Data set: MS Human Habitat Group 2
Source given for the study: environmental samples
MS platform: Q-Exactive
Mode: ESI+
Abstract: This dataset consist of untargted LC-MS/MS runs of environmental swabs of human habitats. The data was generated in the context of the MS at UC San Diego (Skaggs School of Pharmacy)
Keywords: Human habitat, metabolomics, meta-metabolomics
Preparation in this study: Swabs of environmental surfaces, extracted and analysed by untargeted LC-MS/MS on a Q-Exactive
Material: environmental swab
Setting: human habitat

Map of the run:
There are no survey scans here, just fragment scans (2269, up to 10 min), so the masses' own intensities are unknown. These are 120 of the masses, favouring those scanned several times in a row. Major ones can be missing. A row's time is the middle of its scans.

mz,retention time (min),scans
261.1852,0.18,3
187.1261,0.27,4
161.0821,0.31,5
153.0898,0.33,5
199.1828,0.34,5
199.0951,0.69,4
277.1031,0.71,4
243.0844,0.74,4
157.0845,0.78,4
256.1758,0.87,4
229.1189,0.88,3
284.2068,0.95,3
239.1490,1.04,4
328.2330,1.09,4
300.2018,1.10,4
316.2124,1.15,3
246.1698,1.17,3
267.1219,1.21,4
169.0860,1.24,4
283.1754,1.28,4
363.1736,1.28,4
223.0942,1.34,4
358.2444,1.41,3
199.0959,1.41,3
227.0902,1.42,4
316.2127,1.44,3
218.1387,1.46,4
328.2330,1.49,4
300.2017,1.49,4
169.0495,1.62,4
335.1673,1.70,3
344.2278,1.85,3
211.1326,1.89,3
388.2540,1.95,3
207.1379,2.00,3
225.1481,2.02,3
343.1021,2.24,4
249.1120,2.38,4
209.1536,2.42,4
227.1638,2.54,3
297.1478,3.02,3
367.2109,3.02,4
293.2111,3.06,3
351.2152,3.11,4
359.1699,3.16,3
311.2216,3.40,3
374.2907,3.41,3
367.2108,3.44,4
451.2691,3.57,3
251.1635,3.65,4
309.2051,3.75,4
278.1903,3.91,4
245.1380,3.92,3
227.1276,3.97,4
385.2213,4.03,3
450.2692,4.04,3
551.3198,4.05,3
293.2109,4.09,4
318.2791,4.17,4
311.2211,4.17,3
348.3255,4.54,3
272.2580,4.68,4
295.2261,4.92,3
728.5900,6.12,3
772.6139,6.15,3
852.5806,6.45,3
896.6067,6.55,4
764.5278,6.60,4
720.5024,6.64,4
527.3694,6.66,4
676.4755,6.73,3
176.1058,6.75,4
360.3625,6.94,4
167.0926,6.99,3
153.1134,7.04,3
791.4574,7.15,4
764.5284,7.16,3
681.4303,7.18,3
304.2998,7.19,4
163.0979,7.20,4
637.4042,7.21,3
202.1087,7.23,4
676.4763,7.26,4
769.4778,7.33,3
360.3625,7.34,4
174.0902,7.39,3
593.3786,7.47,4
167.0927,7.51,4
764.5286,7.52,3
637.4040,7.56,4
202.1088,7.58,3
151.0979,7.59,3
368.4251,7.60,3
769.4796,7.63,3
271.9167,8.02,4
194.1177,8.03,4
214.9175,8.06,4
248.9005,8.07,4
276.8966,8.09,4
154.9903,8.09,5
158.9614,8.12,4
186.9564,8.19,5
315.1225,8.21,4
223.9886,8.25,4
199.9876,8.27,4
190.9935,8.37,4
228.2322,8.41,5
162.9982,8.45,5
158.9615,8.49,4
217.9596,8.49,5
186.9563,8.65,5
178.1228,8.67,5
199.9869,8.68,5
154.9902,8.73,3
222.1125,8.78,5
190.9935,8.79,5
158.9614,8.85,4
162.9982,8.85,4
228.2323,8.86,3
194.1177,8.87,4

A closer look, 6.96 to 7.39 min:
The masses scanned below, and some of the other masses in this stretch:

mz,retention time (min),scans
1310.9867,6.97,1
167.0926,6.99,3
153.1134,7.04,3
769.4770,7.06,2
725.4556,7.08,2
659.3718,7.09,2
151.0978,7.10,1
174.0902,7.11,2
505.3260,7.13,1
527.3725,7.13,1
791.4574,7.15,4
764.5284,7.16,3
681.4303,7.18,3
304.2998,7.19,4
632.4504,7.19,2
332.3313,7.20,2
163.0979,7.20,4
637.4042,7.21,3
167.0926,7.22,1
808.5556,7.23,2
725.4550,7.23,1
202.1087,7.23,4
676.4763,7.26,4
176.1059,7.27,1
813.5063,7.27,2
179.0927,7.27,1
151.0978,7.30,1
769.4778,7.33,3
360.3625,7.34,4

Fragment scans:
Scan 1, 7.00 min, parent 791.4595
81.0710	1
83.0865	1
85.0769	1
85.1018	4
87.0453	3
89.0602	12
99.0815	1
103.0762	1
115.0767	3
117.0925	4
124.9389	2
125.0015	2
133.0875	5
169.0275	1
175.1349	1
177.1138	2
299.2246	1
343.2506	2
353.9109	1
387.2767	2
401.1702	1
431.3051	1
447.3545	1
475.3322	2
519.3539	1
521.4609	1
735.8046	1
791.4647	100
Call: By mass alone: 103.0762 C5H11O2+, 89.0602 C4H9O2+, 85.1018 C6H13+, 85.0769 C4H9N2+, 83.0865 C6H11+. Commonly read as 89.0602 (polyethylene glycol unit), though other structures fit.

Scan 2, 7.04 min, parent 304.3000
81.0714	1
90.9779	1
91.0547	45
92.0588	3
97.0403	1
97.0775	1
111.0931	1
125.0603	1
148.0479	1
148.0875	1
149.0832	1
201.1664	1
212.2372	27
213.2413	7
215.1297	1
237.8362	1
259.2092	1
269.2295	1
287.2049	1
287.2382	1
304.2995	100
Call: Likely Benzododecinium, CCCCCCCCCCCC[N+](C)(C)Cc1ccccc1 or a close isomer (C21H38N, [M]+). Likely class: Benzene and substituted derivatives. A better scan would help confirm this.
Annotated peaks: 91.0547 C7H7+; 212.2372 C14H30N+ loss of C7H8; 304.2995 C21H38N+ precursor

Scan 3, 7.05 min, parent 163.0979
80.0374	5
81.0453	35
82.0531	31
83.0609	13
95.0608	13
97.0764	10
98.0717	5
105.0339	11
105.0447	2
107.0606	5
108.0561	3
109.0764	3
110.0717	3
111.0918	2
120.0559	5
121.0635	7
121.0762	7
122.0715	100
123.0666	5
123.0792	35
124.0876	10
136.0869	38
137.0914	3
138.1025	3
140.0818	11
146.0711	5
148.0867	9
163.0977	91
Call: Ion formula C8H11N4+; adduct and structure open.
Annotated peaks: 81.0453 C4H5N2+ loss of C4H6N2; 83.0609 C4H7N2+ loss of C4H4N2; 95.0608 C5H7N2+ loss of C3H4N2; 97.0764 C5H9N2+ loss of C3H2N2; 98.0717 C4H8N3+ loss of C4H3N; 107.0606 C6H7N2+ loss of C2H4N2; 120.0559 C6H6N3+ loss of C2H5N; 121.0762 C7H9N2+ loss of CH2N2; 122.0715 C6H8N3+ loss of C2H3N; 123.0666 C5H7N4+ loss of C3H4; 123.0792 C6H9N3+•; 124.0876 C6H10N3+ loss of C2HN; 136.0869 C7H10N3+ loss of HCN; 146.0711 C8H8N3+ loss of NH3; 163.0977 C8H11N4+ precursor

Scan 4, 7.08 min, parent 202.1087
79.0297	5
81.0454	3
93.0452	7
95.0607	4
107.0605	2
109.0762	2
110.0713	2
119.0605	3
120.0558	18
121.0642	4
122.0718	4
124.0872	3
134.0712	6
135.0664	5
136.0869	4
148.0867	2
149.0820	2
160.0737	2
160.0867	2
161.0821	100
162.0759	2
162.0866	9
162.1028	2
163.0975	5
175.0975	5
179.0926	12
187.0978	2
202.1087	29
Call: Ion formula C10H12N5+; adduct and structure open.
Annotated peaks: 79.0297 C4H3N2+; 93.0452 C5H5N2+; 120.0558 C6H6N3+ loss of C4H6N2; 122.0718 C6H8N3+ loss of C4H4N2; 134.0712 C7H8N3+ loss of C3H4N2; 135.0664 C6H7N4+ loss of C4H5N; 136.0869 C7H10N3+ loss of C3H2N2; 161.0821 C8H9N4+ loss of C2H3N; 163.0975 C8H11N4+ loss of C2HN; 175.0975 C9H11N4+ loss of HCN; 202.1087 C10H12N5+ precursor

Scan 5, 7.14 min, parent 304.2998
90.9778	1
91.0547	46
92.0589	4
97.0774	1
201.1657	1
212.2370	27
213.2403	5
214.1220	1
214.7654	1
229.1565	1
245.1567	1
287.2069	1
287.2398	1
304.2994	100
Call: [M]+ of C21H38N: Benzododecinium, CCCCCCCCCCCC[N+](C)(C)Cc1ccccc1, or an isomer much like it. Likely class: Benzene and substituted derivatives.
Annotated peaks: 91.0547 C7H7+; 212.2370 C14H30N+ loss of C7H8; 304.2994 C21H38N+ precursor

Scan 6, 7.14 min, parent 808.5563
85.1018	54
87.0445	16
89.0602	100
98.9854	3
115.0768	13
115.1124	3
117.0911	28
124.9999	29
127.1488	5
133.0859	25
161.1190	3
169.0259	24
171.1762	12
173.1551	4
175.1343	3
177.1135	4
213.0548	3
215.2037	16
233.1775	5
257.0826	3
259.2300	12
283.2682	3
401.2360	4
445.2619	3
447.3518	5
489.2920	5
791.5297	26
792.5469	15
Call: Neutral losses: NH3 to 791.5297. By mass alone: 127.1488 C9H19+, 89.0602 C4H9O2+, 87.0445 C4H7O2+, 85.1018 C6H13+. Commonly read as 89.0602 (polyethylene glycol unit), though other structures fit.

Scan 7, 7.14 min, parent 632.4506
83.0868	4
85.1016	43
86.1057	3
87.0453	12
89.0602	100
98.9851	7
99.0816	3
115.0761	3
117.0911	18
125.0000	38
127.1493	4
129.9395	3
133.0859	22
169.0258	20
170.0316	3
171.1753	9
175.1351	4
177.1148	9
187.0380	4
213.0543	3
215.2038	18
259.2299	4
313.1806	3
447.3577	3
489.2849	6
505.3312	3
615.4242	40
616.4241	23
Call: C30H67NO10P+; most likely C30H63O10P as [M+NH4]+. No structure assigned. Likely class: Organic phosphoric acids and derivatives.
Annotated peaks: 85.1016 C6H13+; 89.0602 C4H9O2+; 98.9851 H4O4P+; 117.0911 C6H13O2+; 125.0000 C2H6O4P+; 169.0258 C4H10O5P+; 171.1753 C11H23O+; 489.2849 C21H46O10P+; 615.4242 C30H64O10P+ loss of NH3

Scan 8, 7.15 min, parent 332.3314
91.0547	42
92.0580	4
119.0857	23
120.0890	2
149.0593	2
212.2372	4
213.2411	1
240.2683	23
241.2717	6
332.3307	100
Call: Ion formula C23H42N+; adduct and structure open. Likely class: Benzene and substituted derivatives.
Annotated peaks: 91.0547 C7H7+; 119.0857 C9H11+; 212.2372 C14H30N+; 240.2683 C16H34N+ loss of C7H8; 332.3307 C23H42N+ precursor

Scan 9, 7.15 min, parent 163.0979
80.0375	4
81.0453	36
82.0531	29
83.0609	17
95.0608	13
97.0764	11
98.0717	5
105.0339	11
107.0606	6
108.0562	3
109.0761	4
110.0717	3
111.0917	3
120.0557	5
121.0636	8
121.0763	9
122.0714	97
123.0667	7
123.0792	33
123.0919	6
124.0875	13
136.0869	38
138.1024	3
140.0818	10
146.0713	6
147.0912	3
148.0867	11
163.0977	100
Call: Ion formula C8H11N4+; adduct and structure open.
Annotated peaks: 81.0453 C4H5N2+ loss of C4H6N2; 83.0609 C4H7N2+ loss of C4H4N2; 95.0608 C5H7N2+ loss of C3H4N2; 97.0764 C5H9N2+ loss of C3H2N2; 98.0717 C4H8N3+ loss of C4H3N; 107.0606 C6H7N2+ loss of C2H4N2; 120.0557 C6H6N3+ loss of C2H5N; 121.0763 C7H9N2+ loss of CH2N2; 122.0714 C6H8N3+ loss of C2H3N; 123.0667 C5H7N4+ loss of C3H4; 123.0792 C6H9N3+•; 123.0919 C7H11N2+ loss of CN2; 124.0875 C6H10N3+ loss of C2HN; 136.0869 C7H10N3+ loss of HCN; 146.0713 C8H8N3+ loss of NH3; 163.0977 C8H11N4+ precursor

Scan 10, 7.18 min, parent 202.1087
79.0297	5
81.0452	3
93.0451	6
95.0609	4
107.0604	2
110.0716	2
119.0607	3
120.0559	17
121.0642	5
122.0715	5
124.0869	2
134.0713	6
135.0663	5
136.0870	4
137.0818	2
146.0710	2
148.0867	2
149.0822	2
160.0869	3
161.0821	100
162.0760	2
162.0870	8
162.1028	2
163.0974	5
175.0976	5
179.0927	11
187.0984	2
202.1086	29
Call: Ion formula C10H12N5+; adduct and structure open.
Annotated peaks: 79.0297 C4H3N2+; 93.0451 C5H5N2+; 120.0559 C6H6N3+ loss of C4H6N2; 122.0715 C6H8N3+ loss of C4H4N2; 134.0713 C7H8N3+ loss of C3H4N2; 135.0663 C6H7N4+ loss of C4H5N; 136.0870 C7H10N3+ loss of C3H2N2; 161.0821 C8H9N4+ loss of C2H3N; 163.0974 C8H11N4+ loss of C2HN; 175.0976 C9H11N4+ loss of HCN; 202.1086 C10H12N5+ precursor

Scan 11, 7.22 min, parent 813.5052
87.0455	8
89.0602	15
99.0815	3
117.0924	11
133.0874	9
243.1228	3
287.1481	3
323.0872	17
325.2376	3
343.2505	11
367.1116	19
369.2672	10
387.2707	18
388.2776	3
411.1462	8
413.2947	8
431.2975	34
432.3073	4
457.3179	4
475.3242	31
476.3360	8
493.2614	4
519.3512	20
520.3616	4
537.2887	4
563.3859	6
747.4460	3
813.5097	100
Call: By mass alone: 89.0602 C4H9O2+. Commonly read as 89.0602 (polyethylene glycol unit), though other structures fit.

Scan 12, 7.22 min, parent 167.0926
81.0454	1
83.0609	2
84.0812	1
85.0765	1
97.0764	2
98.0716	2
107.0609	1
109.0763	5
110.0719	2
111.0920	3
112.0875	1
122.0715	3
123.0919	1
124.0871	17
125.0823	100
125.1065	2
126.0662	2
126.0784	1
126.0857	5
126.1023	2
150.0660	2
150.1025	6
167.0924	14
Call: C7H11N4O+; most likely C7H10N4O as [M+H]+. No structure assigned. Likely class: Organonitrogen compounds.
Annotated peaks: 109.0763 C6H9N2+ loss of CH2N2O; 124.0871 C6H10N3+ loss of HNCO; 125.0823 C5H9N4+ loss of C2H2O; 167.0924 C7H11N4O+ precursor
Structure candidates for C7H10N4O [M+H]+, most likely first: CC(=O)Nc1nc(C)nc(C)n1 (in silico): 0.06; CC(=O)Nc1nnc(C)c(C)n1 (in silico): 0.05; N-[6-(methylamino)pyrimidin-4-yl]acetamide, CNc1cc(NC(C)=O)ncn1: 0.04; not listed: 0.85

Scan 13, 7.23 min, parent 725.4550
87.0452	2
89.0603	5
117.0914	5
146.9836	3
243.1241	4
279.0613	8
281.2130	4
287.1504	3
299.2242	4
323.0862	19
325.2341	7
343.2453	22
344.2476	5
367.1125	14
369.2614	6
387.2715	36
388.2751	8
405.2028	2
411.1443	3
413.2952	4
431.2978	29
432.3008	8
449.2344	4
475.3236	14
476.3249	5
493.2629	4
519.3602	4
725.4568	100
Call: By mass alone: 117.0914 C6H13O2+, 89.0603 C4H9O2+.

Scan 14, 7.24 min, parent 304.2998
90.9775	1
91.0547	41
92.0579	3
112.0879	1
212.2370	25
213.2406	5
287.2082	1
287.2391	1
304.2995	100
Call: [M]+ of C21H38N: Benzododecinium, CCCCCCCCCCCC[N+](C)(C)Cc1ccccc1, or an isomer much like it. Likely class: Benzene and substituted derivatives.
Annotated peaks: 91.0547 C7H7+; 212.2370 C14H30N+ loss of C7H8; 304.2995 C21H38N+ precursor

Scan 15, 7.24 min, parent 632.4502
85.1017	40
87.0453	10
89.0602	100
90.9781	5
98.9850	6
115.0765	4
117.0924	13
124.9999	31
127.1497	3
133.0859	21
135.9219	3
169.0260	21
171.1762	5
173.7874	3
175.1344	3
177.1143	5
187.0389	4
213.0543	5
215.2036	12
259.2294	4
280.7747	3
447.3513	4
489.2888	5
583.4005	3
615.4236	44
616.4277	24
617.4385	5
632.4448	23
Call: C30H67NO10P+; most likely C30H63O10P as [M+NH4]+. No structure assigned. Likely class: Organic phosphoric acids and derivatives.
Annotated peaks: 85.1017 C6H13+; 89.0602 C4H9O2+; 98.9850 H4O4P+; 124.9999 C2H6O4P+; 169.0260 C4H10O5P+; 615.4236 C30H64O10P+ loss of NH3; 632.4448 C30H67NO10P+ precursor

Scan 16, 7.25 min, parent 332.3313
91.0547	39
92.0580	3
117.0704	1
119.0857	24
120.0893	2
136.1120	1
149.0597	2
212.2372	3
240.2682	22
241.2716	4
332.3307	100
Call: Ion formula C23H42N+; adduct and structure open. Likely class: Benzene and substituted derivatives.
Annotated peaks: 91.0547 C7H7+; 119.0857 C9H11+; 212.2372 C14H30N+; 240.2682 C16H34N+ loss of C7H8; 332.3307 C23H42N+ precursor

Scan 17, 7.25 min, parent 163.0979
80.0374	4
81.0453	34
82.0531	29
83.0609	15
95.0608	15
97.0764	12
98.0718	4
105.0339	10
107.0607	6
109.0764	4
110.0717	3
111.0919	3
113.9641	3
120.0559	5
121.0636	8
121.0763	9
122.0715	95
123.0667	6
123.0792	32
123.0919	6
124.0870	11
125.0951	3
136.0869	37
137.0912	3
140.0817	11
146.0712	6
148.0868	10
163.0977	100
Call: Ion formula C8H11N4+; adduct and structure open.
Annotated peaks: 81.0453 C4H5N2+ loss of C4H6N2; 83.0609 C4H7N2+ loss of C4H4N2; 95.0608 C5H7N2+ loss of C3H4N2; 97.0764 C5H9N2+ loss of C3H2N2; 98.0718 C4H8N3+ loss of C4H3N; 107.0607 C6H7N2+ loss of C2H4N2; 109.0764 C6H9N2+ loss of C2H2N2; 120.0559 C6H6N3+ loss of C2H5N; 121.0763 C7H9N2+ loss of CH2N2; 122.0715 C6H8N3+ loss of C2H3N; 123.0667 C5H7N4+ loss of C3H4; 123.0792 C6H9N3+•; 123.0919 C7H11N2+ loss of CN2; 124.0870 C6H10N3+ loss of C2HN; 136.0869 C7H10N3+ loss of HCN; 146.0712 C8H8N3+ loss of NH3; 163.0977 C8H11N4+ precursor

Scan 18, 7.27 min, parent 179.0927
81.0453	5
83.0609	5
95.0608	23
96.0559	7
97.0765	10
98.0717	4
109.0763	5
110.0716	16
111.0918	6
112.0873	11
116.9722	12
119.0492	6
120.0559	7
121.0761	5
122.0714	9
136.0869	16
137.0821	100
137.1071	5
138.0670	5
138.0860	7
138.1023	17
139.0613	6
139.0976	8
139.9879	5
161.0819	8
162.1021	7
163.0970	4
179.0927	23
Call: C8H11N4O+; most likely C8H10N4O as [M+H]+. No structure assigned.
Annotated peaks: 81.0453 C4H5N2+ loss of C4H6N2O; 83.0609 C4H7N2+ loss of C4H4N2O; 95.0608 C5H7N2+ loss of C3H4N2O; 96.0559 C4H6N3+ loss of C4H5NO; 97.0765 C5H9N2+ loss of C3H2N2O; 98.0717 C4H8N3+ loss of C4H3NO; 109.0763 C6H9N2+ loss of C2H2N2O; 110.0716 C5H8N3+ loss of C3H3NO; 111.0918 C6H11N2+ loss of C2N2O; 112.0873 C5H10N3+ loss of C3HNO; 120.0559 C6H6N3+ loss of C2H5NO; 121.0761 C7H9N2+ loss of CH2N2O; 122.0714 C6H8N3+ loss of C2H3NO; 136.0869 C7H10N3+ loss of HNCO; 137.0821 C6H9N4+ loss of C2H2O; 138.0670 C6H8N3O+ loss of C2H3N; 139.0613 C5H7N4O+ loss of C3H4; 161.0819 C8H9N4+ loss of H2O; 179.0927 C8H11N4O+ precursor

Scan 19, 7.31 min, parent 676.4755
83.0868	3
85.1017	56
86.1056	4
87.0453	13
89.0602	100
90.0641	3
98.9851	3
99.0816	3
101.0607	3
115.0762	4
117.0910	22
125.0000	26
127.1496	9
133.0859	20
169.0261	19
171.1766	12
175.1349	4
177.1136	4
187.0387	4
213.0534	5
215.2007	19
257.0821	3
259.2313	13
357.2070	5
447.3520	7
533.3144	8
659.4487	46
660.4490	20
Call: C37H67NNaO8+ fits the precursor's mass; [M+Na]+ of C37H67NO8. Structure not assigned.
Annotated peaks: 85.1017 C6H13+; 115.0762 C6H11O2+; 117.0910 C6H13O2+; 215.2007 C13H27O2+; 357.2070 C22H29O4+; 659.4487 C37H64NaO8+ loss of NH3

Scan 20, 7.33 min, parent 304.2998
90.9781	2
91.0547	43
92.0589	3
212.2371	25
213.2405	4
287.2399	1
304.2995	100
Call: [M]+ of C21H38N: Benzododecinium, CCCCCCCCCCCC[N+](C)(C)Cc1ccccc1, or an isomer much like it. Likely class: Benzene and substituted derivatives.
Annotated peaks: 91.0547 C7H7+; 212.2371 C14H30N+ loss of C7H8; 304.2995 C21H38N+ precursor

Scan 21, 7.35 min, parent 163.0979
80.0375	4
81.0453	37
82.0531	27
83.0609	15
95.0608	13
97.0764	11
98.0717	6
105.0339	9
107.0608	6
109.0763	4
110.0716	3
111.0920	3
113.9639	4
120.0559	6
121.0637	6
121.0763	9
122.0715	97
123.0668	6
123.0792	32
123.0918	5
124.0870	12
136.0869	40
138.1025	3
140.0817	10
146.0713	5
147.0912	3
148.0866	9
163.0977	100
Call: Ion formula C8H11N4+; adduct and structure open.
Annotated peaks: 81.0453 C4H5N2+ loss of C4H6N2; 83.0609 C4H7N2+ loss of C4H4N2; 95.0608 C5H7N2+ loss of C3H4N2; 97.0764 C5H9N2+ loss of C3H2N2; 98.0717 C4H8N3+ loss of C4H3N; 107.0608 C6H7N2+ loss of C2H4N2; 109.0763 C6H9N2+ loss of C2H2N2; 120.0559 C6H6N3+ loss of C2H5N; 121.0763 C7H9N2+ loss of CH2N2; 122.0715 C6H8N3+ loss of C2H3N; 123.0668 C5H7N4+ loss of C3H4; 123.0792 C6H9N3+•; 123.0918 C7H11N2+ loss of CN2; 124.0870 C6H10N3+ loss of C2HN; 136.0869 C7H10N3+ loss of HCN; 146.0713 C8H8N3+ loss of NH3; 163.0977 C8H11N4+ precursor

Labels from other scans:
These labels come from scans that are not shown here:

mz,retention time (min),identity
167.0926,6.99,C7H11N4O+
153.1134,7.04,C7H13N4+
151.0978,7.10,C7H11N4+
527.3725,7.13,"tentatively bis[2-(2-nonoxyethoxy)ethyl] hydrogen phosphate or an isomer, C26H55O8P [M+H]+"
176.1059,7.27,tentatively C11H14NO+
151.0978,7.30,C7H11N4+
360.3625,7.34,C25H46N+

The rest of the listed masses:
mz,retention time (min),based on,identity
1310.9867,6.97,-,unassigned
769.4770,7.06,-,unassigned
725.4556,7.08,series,"probably a PEG-type polymer or detergent, in a series with steps of C2H4O"
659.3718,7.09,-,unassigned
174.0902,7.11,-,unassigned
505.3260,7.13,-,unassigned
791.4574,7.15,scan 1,unassigned
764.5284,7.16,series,"probably a PEG-type polymer or detergent, in a series with steps of C2H4O"
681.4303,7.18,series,"probably a PEG-type polymer or detergent, in a series with steps of C2H4O"
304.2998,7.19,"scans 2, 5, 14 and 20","likely Benzododecinium or an isomer, C21H38N [M]+, usually a lab contaminant"
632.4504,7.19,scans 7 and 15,probably C30H63O10P [M+NH4]+
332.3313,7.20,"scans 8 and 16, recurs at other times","C23H42N+ (perhaps background, or a peak's tail)"
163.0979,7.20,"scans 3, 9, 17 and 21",C8H11N4+
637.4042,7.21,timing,probably [M+Na]+ of the molecule that gives 632.4504 (C30H63O10P)
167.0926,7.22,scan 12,probably C7H10N4O [M+H]+
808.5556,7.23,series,"probably a PEG-type polymer or detergent, in a series with steps of C2H4O"
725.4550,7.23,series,"probably a PEG-type polymer or detergent, in a series with steps of C2H4O"
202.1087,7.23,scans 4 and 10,C10H12N5+
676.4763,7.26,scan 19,probably C37H67NO8 [M+Na]+
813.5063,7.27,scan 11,unassigned
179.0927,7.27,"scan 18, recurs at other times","probably C8H10N4O [M+H]+ (perhaps background, or a peak's tail)"
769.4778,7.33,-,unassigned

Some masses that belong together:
- At 7.19 min, 2 masses probably come from one molecule, C30H63O10P: 632.4504 [M+NH4]+ and 637.4042 [M+Na]+.